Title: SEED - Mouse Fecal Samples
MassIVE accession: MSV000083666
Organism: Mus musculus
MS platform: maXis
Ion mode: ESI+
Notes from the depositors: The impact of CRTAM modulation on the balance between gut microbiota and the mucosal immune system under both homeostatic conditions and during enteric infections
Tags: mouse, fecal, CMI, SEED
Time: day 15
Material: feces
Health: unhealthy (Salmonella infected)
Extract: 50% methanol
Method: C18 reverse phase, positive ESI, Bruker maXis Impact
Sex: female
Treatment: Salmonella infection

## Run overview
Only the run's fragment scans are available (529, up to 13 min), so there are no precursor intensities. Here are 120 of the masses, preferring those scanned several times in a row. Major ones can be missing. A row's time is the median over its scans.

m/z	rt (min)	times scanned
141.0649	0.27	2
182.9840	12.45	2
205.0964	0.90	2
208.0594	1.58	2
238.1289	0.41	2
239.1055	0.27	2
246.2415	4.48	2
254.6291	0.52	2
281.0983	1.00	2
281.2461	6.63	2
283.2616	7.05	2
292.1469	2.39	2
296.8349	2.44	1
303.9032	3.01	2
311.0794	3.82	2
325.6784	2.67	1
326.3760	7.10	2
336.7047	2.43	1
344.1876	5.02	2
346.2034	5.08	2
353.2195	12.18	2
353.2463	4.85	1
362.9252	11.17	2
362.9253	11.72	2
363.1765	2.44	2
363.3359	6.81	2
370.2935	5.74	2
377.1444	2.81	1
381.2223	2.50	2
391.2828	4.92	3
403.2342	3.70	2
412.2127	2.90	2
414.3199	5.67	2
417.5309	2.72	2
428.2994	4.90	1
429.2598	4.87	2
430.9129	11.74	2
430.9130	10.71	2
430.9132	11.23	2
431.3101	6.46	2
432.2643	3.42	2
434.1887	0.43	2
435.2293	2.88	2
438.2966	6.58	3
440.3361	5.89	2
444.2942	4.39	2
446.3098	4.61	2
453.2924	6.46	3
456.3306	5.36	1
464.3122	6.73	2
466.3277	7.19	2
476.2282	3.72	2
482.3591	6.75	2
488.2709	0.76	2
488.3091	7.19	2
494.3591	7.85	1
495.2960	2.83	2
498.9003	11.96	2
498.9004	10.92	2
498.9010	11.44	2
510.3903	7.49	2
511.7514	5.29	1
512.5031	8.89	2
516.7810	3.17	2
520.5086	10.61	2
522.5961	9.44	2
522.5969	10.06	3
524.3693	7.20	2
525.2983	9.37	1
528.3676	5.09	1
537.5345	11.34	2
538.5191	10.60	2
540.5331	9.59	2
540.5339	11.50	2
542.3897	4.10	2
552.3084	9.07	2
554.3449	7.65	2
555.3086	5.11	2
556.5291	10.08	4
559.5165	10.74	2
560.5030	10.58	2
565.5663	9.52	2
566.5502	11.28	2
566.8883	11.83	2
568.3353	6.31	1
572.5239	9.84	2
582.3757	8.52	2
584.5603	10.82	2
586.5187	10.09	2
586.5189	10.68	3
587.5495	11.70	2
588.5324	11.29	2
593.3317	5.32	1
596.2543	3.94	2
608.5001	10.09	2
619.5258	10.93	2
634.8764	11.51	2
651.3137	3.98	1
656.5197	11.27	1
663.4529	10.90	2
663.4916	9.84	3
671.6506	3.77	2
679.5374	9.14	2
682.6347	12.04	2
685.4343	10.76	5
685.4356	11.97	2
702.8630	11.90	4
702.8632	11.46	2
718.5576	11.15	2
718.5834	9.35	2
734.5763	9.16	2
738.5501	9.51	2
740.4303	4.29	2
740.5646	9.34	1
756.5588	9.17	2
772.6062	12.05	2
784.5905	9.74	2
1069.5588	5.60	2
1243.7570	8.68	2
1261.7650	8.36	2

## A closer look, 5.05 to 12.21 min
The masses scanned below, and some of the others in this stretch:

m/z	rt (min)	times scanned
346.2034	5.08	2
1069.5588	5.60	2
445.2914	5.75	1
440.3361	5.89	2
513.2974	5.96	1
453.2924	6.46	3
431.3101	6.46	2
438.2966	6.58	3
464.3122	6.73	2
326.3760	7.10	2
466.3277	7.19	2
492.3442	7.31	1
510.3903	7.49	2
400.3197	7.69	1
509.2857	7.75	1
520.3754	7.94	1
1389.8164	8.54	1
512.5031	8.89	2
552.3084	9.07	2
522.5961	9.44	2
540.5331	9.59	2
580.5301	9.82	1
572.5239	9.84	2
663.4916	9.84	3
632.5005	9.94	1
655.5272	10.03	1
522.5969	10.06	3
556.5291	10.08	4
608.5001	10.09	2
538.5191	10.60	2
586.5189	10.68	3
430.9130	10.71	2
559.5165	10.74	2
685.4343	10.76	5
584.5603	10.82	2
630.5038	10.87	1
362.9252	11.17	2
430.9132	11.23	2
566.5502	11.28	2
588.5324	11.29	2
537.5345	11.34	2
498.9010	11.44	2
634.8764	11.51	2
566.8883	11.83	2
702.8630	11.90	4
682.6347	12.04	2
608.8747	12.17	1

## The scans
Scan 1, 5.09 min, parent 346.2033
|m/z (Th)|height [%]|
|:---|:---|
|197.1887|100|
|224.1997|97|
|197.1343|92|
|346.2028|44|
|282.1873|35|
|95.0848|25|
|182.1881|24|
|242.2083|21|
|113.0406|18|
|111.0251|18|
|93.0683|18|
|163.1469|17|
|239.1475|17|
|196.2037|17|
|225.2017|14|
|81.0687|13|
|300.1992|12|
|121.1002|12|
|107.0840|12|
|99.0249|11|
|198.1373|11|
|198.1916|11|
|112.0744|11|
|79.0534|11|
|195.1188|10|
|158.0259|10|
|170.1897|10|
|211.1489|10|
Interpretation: Best ion formula, uncertain: C17H32NO4S+. Estimated probability 0.53.
Peaks: 346.2028: C17H32NO4S+ precursor; 282.1873: C16H28NOS+ (CH2O2 + H2O lost); 242.2083: C14H28NO2+ (C3H4O2S lost); 224.1997: C14H26NO+ (C3H6O3S lost); 211.1489: C13H23S+ (C4H9NO4 lost); 197.1887: C13H25O+ (C4H7NO3S lost); 197.1343: C12H21S+ (C5H11NO4 lost); 196.2037: C13H26N+ (C4H6O4S lost); 195.1188: C12H19S+ (C5H13NO4 lost); 182.1881: C12H24N+ (C5H8O4S lost); 170.1897: C11H24N+ (C6H8O4S lost); 163.1469: C12H19+ (C5H13NO4S lost); 158.0259: C6H8NO2S+ (C11H24O2 lost); 121.1002: C9H13+; 113.0406: C6H9S+; 112.0744: C6H10NO+; 111.0251: C6H7S+; 107.0840: C8H11+; 99.0249: C5H7S+; 95.0848: C7H11+; 93.0683: C7H9+; 81.0687: C6H9+; 79.0534: C6H7+

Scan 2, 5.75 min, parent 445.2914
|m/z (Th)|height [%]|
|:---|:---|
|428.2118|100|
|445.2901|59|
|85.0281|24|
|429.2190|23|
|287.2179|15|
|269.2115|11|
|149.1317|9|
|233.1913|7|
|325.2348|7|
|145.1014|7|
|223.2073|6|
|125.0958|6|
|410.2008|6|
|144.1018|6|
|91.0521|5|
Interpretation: Small ions: 149.1317 C11H17+, 144.1018 C7H14NO2+, 125.0958 C8H13O+, 85.0281 C4H5O2+. No formula scored well. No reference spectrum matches.

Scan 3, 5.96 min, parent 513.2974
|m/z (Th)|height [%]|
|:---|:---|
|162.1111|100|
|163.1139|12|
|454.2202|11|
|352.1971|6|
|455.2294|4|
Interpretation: Neutral losses: C3H9N to 454.2202. Ranked ion formulas (unconfirmed): C26H45N2O6S+, score 0.13. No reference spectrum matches.

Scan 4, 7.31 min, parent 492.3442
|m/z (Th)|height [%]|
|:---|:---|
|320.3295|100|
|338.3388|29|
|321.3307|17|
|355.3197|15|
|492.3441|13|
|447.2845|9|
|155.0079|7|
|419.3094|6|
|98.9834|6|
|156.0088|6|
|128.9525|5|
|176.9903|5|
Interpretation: Likely the lipid LPE O-20:2 (C25H50NO6P, [M+H]+). Estimated probability 0.85.
Peaks: 492.3441: C25H51NO6P+ precursor; 447.2845: C23H44O6P+ (C2H7N lost); 355.3197: C22H43O3+ (C3H8NO3P lost); 338.3388: C22H44NO+ (C3H7O5P lost); 320.3295: C22H42N+ (C3H9O6P lost); 98.9834: H4O4P+

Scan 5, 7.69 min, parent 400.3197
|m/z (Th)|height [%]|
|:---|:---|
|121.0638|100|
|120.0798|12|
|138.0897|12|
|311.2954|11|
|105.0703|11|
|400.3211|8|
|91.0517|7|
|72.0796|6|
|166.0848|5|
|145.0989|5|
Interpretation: C26H42NO2+; most likely C26H41NO2 as [M+H]+. No structure assigned. Estimated probability 0.73.
Peaks: 400.3211: C26H42NO2+ precursor; 166.0848: C9H12NO2+; 145.0989: C11H13+; 138.0897: C8H12NO+; 121.0638: C8H9O+; 120.0798: C8H10N+; 72.0796: C4H10N+

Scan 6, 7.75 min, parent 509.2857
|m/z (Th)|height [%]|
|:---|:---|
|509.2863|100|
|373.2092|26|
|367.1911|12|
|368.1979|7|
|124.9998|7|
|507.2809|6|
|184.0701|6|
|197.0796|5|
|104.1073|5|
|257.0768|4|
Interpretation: [M+Na]+ of C29H42O6; best candidate, uncertain: Hydrocortisone cypionate, CC12CCC(=O)C=C1CCC1C2C(O)CC2(C)C1CCC2(O)C(=O)COC(=O)CCC1CCCC1. Estimated probability 0.55.
Candidates for C29H42O6 [M+Na]+, with the chance of each: Hydrocortisone cypionate, CC12CCC(=O)C=C1CCC1C2C(O)CC2(C)C1CCC2(O)C(=O)COC(=O)CCC1CCCC1 (0.55); CC12CCC(=O)C=C1CCC1C2C(=O)CC2(C)C1CCC2(O)C(C)(O)OC(=O)CCC1CCCC1 (0.03); something else (0.42)
Peaks: 373.2092: C24H30NaO2+ (C5H12O4 lost); 368.1979: C23H28O4+•; 197.0796: C10H13O4+

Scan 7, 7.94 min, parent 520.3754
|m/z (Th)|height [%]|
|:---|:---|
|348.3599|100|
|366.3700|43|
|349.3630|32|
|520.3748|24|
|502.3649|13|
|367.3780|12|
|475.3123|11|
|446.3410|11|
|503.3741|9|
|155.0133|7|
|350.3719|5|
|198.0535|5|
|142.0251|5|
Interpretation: Likely the lipid LPE O-22:2 (C27H54NO6P, [M+H]+). Estimated probability 0.87.
Peaks: 520.3748: C27H55NO6P+ precursor; 502.3649: C27H53NO5P+ (H2O lost); 475.3123: C25H48O6P+ (C2H7N lost); 366.3700: C24H48NO+ (C3H7O5P lost); 348.3599: C24H46N+ (C3H9O6P lost); 142.0251: C2H9NO4P+

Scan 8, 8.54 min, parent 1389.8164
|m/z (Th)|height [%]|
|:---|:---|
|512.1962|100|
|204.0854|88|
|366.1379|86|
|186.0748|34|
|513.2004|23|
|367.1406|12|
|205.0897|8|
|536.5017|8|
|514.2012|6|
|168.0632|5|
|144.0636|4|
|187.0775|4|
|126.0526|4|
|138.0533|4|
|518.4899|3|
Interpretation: Tentatively Fuc-GA1 t18:0/16:1, CCCCCCC=CCCCCCCCC(=O)NC(COC1OC(CO)C(OC2OC(CO)C(OC3OC(CO)C(O)C(OC4OC(CO)C(O)C(O)C4OC4OC(C)C(O)C(O)C4O)C3NC(C)=O)C(O)C2O)C(O)C1O)C(O)C(O)CCCCCCCCCCCCCC or a related isomer (C66H120N2O28, [M+H]+). Estimated probability 0.51. Class: Sphingolipids. This scan alone may not settle the call.
Candidates for C66H120N2O28 [M+H]+, with the chance of each: Fuc-GA1 t18:0/16:1, CCCCCCC=CCCCCCCCC(=O)NC(COC1OC(CO)C(OC2OC(CO)C(OC3OC(CO)C(O)C(OC4OC(CO)C(O)C(O)C4OC4OC(C)C(O)C(O)C4O)C3NC(C)=O)C(O)C2O)C(O)C1O)C(O)C(O)CCCCCCCCCCCCCC (0.12); something else (0.88)
Peaks: 366.1379: C14H24NO10+; 204.0854: C8H14NO5+; 186.0748: C8H12NO4+; 168.0632: C8H10NO3+; 144.0636: C6H10NO3+

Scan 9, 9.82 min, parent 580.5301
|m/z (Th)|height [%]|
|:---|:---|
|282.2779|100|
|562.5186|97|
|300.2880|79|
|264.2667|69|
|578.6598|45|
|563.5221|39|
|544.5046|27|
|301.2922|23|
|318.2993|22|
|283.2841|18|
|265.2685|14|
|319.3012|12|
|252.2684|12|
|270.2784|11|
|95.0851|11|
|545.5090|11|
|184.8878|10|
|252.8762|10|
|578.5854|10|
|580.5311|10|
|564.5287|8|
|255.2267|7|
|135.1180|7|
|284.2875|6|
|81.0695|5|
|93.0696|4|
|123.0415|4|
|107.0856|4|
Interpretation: C36H70NO4+; most likely C36H69NO4 as [M+H]+. No structure assigned. Estimated probability 0.97.
Peaks: 580.5311: C36H70NO4+ precursor; 562.5186: C36H68NO3+ (H2O lost); 544.5046: C36H66NO2+ (2 H2O lost); 318.2993: C18H40NO3+; 300.2880: C18H38NO2+; 282.2779: C18H36NO+; 270.2784: C17H36NO+; 264.2667: C18H34N+; 252.2684: C17H34N+; 107.0856: C8H11+; 95.0851: C7H11+; 93.0696: C7H9+; 81.0695: C6H9+

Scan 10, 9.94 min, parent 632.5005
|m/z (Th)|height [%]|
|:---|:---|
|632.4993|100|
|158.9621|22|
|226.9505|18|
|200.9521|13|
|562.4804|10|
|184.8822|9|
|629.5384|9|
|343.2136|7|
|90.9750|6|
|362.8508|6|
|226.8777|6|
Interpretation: Ion formula C40H67NNaO3+; adduct and structure open. Another ion of the same compound would help confirm this.

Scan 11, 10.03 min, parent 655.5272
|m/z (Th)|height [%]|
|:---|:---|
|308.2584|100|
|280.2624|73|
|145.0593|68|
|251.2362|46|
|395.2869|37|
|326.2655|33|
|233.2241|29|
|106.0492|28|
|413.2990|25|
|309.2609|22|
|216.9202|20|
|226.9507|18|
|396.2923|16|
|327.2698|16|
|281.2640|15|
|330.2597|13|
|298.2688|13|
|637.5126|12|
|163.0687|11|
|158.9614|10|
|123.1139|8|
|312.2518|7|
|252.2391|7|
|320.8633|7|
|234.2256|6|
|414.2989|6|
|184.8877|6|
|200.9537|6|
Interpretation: C37H71N2O7+; most likely C37H70N2O7 as [M+H]+. No structure assigned. Estimated probability 0.98. Class: Carboxylic acids and derivatives.
Candidates for C37H70N2O7 [M+H]+, with the chance of each: CC(C)CCCCCCCCCCCC(=O)OC(CCCCCCCCCCCC(C)C)CC(=O)NCC(=O)NC(CO)C(=O)O (0.49); NAGlySer 15:0/17:0, CCCCCCCCCCCCCCC(=O)OC(CCCCCCCC)CCCCCCCC(=O)NCC(=O)NC(CO)C(=O)O (0.05); something else (0.46)
Peaks: 637.5126: C37H69N2O6+ (H2O lost); 413.2990: C22H41N2O5+; 395.2869: C22H39N2O4+; 330.2597: C18H36NO4+; 326.2655: C19H36NO3+; 312.2518: C18H34NO3+; 280.2624: C18H34NO+; 251.2362: C17H31O+; 233.2241: C17H29+; 145.0593: C5H9N2O3+; 106.0492: C3H8NO3+

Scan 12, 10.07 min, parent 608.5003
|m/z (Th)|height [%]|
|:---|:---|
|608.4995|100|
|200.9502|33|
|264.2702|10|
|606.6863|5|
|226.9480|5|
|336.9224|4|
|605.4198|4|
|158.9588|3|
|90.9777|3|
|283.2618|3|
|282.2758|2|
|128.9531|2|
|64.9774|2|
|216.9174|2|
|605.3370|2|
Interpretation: Ion formula C38H67NNaO3+; adduct and structure open. Another ion of the same compound would help confirm this.

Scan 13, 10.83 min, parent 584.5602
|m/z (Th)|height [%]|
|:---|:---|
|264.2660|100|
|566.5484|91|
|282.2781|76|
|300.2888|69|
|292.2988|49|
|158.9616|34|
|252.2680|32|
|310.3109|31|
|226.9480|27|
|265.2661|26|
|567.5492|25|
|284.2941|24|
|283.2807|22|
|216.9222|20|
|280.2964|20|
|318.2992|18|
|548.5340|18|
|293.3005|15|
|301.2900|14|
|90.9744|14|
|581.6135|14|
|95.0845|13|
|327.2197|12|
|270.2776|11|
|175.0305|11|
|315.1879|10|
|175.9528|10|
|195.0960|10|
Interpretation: Ion formula C36H74NO4+; adduct and structure open. Estimated probability 1.00.
Peaks: 566.5484: C36H72NO3+ (H2O lost); 548.5340: C36H70NO2+ (2 H2O lost); 318.2992: C18H40NO3+; 300.2888: C18H38NO2+; 292.2988: C20H38N+; 284.2941: C18H38NO+; 282.2781: C18H36NO+; 280.2964: C19H38N+; 270.2776: C17H36NO+; 264.2660: C18H34N+; 252.2680: C17H34N+; 95.0845: C7H11+

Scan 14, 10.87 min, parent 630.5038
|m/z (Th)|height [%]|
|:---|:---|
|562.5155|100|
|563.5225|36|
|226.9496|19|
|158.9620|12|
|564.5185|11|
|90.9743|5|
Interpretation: Reads as inorganic or metal-containing ion. Estimated probability 0.80.

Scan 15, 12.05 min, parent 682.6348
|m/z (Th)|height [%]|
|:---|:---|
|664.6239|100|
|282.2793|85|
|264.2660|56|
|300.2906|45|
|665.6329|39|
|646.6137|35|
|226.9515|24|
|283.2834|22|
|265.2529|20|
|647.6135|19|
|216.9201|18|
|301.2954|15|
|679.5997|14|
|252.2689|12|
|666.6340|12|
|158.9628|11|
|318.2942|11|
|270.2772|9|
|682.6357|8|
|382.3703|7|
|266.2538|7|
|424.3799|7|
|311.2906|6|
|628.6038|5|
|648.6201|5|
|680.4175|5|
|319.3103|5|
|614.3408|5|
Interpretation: Neutral losses: H2O to 664.6239, 2 H2O to 646.6137. No formula scored well. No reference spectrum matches.

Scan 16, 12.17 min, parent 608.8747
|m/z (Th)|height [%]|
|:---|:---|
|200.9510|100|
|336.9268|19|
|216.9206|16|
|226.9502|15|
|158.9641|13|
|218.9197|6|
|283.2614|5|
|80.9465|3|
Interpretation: Reads as inorganic or metal-containing ion. Estimated probability 0.80.

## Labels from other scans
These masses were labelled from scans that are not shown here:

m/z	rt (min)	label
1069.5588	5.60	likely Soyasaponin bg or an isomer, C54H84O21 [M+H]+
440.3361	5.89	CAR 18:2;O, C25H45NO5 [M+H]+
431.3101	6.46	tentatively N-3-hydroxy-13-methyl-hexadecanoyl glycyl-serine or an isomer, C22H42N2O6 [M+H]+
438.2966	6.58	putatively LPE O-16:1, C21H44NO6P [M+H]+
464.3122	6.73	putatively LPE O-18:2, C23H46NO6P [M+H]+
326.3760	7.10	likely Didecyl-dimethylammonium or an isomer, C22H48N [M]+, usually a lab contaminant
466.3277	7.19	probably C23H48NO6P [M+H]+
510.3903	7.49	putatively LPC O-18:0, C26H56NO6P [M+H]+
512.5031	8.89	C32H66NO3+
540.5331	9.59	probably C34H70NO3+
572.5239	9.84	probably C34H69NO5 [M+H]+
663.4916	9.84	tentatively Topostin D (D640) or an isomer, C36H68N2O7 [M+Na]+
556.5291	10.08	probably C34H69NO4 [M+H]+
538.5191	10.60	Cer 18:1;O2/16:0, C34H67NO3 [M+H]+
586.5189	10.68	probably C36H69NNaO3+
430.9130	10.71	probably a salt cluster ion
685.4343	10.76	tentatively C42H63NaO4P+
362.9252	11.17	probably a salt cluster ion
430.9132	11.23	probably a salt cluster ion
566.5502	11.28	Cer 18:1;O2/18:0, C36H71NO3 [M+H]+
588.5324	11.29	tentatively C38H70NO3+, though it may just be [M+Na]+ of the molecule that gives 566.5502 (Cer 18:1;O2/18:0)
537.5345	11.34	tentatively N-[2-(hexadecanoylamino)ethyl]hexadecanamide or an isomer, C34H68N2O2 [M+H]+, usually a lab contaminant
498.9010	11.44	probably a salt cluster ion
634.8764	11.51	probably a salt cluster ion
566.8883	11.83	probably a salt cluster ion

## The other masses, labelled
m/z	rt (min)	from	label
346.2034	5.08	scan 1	tentatively C17H32NO4S+
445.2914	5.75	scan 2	unassigned
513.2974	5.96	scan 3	unassigned
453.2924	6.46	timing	probably [M+Na]+ of the molecule that gives 431.3101 (C22H42N2O6)
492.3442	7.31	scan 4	likely LPE O-20:2, C25H50NO6P [M+H]+
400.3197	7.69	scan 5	probably C26H41NO2 [M+H]+
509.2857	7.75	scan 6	tentatively Hydrocortisone cypionate, C29H42O6 [M+Na]+
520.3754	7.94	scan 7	likely LPE O-22:2, C27H54NO6P [M+H]+
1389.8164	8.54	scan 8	tentatively Fuc-GA1 t18:0/16:1 or an isomer, C66H120N2O28 [M+H]+
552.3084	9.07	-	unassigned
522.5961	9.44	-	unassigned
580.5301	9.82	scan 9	probably C36H69NO4 [M+H]+
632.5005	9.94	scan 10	probably C40H67NNaO3+
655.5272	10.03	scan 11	probably C37H70N2O7 [M+H]+
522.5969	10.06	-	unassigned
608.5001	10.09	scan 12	probably C38H67NNaO3+
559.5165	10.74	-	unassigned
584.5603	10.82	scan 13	C36H74NO4+
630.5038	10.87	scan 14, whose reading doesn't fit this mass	unassigned
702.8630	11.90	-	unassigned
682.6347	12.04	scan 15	unassigned
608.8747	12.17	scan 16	probably an inorganic or metal-containing ion

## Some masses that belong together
- At 6.46 min, 2 masses probably come from one molecule, tentatively N-3-hydroxy-13-methyl-hexadecanoyl glycyl-serine or an isomer (C22H42N2O6): 431.3101 [M+H]+ and 453.2924 [M+Na]+.